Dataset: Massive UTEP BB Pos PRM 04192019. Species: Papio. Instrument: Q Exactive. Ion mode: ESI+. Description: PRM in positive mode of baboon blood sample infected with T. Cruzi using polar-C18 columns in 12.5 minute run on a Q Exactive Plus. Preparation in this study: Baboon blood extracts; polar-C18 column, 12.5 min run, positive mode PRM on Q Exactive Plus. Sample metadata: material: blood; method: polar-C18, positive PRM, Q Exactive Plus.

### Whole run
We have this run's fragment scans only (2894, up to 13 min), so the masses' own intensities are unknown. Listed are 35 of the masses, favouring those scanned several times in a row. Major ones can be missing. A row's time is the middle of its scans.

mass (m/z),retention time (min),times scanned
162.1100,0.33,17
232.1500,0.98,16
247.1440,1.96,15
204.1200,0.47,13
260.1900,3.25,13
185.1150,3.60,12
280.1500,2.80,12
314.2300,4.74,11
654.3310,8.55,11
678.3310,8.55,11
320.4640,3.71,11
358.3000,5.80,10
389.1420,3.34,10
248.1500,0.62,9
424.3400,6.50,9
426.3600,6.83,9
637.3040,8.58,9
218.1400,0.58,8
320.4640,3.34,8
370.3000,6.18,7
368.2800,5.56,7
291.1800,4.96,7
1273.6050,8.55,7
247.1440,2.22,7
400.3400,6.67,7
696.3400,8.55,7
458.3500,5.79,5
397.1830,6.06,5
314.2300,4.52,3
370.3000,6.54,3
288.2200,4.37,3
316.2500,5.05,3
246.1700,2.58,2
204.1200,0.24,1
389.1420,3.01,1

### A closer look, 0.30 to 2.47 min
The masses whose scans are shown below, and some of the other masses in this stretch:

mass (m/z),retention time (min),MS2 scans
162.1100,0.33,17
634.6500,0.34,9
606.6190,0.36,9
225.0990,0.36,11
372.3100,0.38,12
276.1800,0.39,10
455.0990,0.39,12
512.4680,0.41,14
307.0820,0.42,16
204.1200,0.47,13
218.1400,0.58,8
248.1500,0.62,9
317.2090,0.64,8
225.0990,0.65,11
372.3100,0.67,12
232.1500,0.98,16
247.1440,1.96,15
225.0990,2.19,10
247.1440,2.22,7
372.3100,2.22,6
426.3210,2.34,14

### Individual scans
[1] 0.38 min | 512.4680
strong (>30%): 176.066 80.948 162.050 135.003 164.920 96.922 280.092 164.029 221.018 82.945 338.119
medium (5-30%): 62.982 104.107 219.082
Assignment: Small ions: 104.107 C5H14NO+. Commonly read as 104.107 (choline), though other structures fit.

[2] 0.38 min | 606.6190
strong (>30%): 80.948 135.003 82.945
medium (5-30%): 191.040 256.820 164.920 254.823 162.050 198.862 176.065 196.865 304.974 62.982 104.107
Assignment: Likely inorganic or metal-containing ion. Confidence 0.80.

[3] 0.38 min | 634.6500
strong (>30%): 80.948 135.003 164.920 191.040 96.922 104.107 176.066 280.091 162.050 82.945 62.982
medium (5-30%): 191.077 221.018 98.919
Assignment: Likely inorganic or metal-containing ion. This scan alone may not settle the call. Confidence 0.78.

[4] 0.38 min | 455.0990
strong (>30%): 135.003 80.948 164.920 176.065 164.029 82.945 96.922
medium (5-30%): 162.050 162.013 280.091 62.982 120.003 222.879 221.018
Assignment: Likely inorganic or metal-containing ion. This scan alone may not settle the call. Confidence 0.75.

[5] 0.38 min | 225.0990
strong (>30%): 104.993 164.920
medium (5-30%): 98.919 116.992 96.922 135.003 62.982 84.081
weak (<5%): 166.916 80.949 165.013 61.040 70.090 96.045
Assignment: Likely inorganic or metal-containing ion. This scan alone may not settle the call. Confidence 0.78.

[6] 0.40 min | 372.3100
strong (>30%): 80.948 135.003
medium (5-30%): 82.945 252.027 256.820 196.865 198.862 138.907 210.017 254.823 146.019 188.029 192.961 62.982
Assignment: The ion is C21H42NO4+. This scan alone may not settle the call. Some main peaks are unassigned, so the spectrum may be mixed.

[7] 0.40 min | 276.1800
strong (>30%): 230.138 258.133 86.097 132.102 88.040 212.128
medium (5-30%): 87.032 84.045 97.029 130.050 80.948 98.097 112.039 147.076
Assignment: Likely inorganic or metal-containing ion. This scan alone may not settle the call. Confidence 0.78.

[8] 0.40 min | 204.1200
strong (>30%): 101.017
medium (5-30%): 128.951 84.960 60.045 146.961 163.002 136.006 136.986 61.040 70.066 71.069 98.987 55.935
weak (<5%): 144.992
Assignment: Likely inorganic or metal-containing ion. This scan alone may not settle the call. Confidence 0.78.

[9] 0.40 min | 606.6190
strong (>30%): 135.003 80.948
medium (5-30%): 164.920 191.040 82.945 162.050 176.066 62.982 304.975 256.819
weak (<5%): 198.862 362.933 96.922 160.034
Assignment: Likely inorganic or metal-containing ion. Confidence 0.80.

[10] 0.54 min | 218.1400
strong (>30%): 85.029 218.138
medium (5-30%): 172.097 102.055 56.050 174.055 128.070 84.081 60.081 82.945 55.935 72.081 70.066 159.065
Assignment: Tentative composition C10H20NO4+. Confidence 0.80.
Annotated peaks:
  56.050 C3H6N+
  60.081 C3H10N+
  70.066 C4H8N+
  72.081 C4H10N+
  84.081 C5H10N+
  85.029 C4H5O2+
  102.055 C4H8NO2+
  128.070 C6H10NO2+ (loss of C4H10O2)
  159.065 C7H11O4+ (loss of C3H9N)
  172.097 C8H14NO3+ (loss of C2H6O)
  218.138 C10H20NO4+ precursor

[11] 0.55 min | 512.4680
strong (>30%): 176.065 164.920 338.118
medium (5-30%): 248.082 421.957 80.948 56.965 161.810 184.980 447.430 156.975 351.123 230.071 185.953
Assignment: Not annotated.

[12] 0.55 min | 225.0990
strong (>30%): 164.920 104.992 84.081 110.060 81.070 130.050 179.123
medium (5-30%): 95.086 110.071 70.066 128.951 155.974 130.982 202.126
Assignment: Likely inorganic or metal-containing ion. This scan alone may not settle the call. Confidence 0.78.

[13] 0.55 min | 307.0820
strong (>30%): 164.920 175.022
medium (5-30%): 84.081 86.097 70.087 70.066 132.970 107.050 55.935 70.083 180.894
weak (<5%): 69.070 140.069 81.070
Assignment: Small ions: 86.097 C5H12N+, 84.081 C5H10N+, 70.066 C4H8N+.

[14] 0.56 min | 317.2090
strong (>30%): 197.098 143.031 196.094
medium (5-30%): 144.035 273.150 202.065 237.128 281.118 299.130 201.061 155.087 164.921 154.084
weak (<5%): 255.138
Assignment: Tentative composition C15H29N2O5+. This scan alone may not settle the call.

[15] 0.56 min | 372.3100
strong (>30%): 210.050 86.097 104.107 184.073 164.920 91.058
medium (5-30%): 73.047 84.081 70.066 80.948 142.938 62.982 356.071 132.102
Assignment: Small ions: 104.107 C5H14NO+, 86.097 C5H12N+, 84.081 C5H10N+, 70.066 C4H8N+. Commonly read as 104.107 (choline), 84.081 (lysine or pipecolate immonium), though other structures fit.

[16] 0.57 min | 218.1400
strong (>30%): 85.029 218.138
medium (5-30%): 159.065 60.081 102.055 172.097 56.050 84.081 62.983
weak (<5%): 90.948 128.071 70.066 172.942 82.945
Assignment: The ion is C10H20NO4+. Confidence 0.97.
Annotated peaks:
  56.050 C3H6N+
  60.081 C3H10N+
  70.066 C4H8N+
  84.081 C5H10N+
  85.029 C4H5O2+
  102.055 C4H8NO2+
  128.071 C6H10NO2+ (loss of C4H10O2)
  159.065 C7H11O4+ (loss of C3H9N)
  172.097 C8H14NO3+ (loss of C2H6O)
  218.138 C10H20NO4+ precursor

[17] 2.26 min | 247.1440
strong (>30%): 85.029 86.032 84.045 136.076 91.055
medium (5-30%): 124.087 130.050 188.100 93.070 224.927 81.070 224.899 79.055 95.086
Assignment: Tentative composition C14H19N2O2+. Confidence 0.62.
Annotated peaks:
  79.055 C6H7+
  81.070 C6H9+
  84.045 C4H6NO+
  85.029 C4H5O2+
  91.055 C7H7+
  93.070 C7H9+
  95.086 C7H11+
  136.076 C8H10NO+

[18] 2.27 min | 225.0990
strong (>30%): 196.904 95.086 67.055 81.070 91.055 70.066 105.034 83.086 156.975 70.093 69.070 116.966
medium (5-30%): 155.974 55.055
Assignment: Small ions: 95.086 C7H11+, 91.055 C7H7+, 83.086 C6H11+, 81.070 C6H9+, 70.066 C4H8N+, 69.070 C5H9+, 67.055 C5H7+, 55.055 C4H7+. Commonly read as 91.055 (benzyl or tropylium), 70.066 (proline immonium), though other structures fit.

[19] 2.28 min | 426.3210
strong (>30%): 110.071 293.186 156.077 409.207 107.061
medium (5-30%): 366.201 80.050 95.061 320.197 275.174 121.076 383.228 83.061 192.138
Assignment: Tentative composition C24H44NO5+.

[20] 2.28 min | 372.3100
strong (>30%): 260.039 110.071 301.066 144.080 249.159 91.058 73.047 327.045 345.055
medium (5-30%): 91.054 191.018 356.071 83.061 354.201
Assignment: Small ions: 83.061 C4H7N2+.

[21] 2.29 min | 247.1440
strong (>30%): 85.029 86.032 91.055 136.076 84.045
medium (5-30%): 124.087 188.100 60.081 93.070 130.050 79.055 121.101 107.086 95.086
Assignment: Tentative composition C14H19N2O2+. Confidence 0.62.
Annotated peaks:
  60.081 C3H10N+
  79.055 C6H7+
  84.045 C4H6NO+
  85.029 C4H5O2+
  91.055 C7H7+
  93.070 C7H9+
  95.086 C7H11+
  107.086 C8H11+
  121.101 C9H13+
  136.076 C8H10NO+

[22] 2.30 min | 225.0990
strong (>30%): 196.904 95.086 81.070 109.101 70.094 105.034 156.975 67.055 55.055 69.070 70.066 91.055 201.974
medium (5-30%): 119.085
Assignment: Small ions: 95.086 C7H11+, 91.055 C7H7+, 81.070 C6H9+, 70.066 C4H8N+, 69.070 C5H9+, 67.055 C5H7+, 55.055 C4H7+. Commonly read as 91.055 (benzyl or tropylium), 70.066 (proline immonium), though other structures fit.

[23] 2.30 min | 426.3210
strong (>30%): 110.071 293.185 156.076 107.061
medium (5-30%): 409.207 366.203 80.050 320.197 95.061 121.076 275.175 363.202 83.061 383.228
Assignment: Tentative composition C24H44NO5+.

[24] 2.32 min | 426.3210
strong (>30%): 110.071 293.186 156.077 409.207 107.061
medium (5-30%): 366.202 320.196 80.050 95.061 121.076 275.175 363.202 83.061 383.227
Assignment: Tentative composition C24H44NO5+.

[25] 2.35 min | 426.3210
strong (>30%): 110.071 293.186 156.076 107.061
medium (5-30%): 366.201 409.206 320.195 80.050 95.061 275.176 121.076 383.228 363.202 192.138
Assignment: Tentative composition C24H44NO5+.

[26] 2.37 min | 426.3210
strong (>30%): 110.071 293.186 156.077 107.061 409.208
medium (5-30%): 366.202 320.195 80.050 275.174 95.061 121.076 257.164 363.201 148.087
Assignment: Tentative composition C24H44NO5+.

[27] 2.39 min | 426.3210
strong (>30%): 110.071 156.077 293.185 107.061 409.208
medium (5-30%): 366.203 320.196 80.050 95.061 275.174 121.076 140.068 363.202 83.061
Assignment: Tentative composition C24H44NO5+.

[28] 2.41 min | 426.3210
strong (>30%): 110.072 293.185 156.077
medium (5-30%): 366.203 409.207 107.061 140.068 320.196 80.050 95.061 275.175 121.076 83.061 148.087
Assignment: Tentative composition C24H44NO5+.

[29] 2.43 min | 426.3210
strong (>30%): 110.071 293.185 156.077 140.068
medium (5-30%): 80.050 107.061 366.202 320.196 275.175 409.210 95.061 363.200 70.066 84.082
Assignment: Tentative composition C24H44NO5+.

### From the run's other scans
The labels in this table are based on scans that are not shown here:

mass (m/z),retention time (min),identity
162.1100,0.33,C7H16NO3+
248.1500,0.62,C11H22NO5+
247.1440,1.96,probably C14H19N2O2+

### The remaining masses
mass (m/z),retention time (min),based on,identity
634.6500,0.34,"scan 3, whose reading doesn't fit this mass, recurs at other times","not assigned (perhaps background, or a peak's tail)"
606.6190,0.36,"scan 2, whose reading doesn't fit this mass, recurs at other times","not assigned (perhaps background, or a peak's tail)"
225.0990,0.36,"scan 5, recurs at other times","probably an inorganic or metal-containing ion (perhaps background, or a peak's tail)"
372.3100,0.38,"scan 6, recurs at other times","probably C21H42NO4+ (the spectrum may be mixed) (perhaps background, or a peak's tail)"
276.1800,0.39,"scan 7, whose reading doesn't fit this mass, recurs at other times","not assigned (perhaps background, or a peak's tail)"
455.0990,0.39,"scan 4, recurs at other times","probably an inorganic or metal-containing ion (perhaps background, or a peak's tail)"
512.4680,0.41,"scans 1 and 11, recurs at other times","not assigned (perhaps background, or a peak's tail)"
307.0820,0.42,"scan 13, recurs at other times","not assigned (perhaps background, or a peak's tail)"
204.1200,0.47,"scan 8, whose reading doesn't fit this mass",not assigned
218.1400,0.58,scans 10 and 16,tentatively C10H20NO4+
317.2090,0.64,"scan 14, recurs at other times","tentatively C15H29N2O5+ (perhaps background, or a peak's tail)"
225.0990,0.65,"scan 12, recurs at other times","probably an inorganic or metal-containing ion (perhaps background, or a peak's tail)"
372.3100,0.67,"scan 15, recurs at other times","not assigned (perhaps background, or a peak's tail)"
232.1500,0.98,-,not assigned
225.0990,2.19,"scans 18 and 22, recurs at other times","not assigned (perhaps background, or a peak's tail)"
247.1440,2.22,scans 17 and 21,tentatively C14H19N2O2+
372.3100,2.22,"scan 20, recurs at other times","not assigned (perhaps background, or a peak's tail)"
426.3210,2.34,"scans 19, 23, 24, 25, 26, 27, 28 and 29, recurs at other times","tentatively C24H44NO5+ (perhaps background, or a peak's tail)"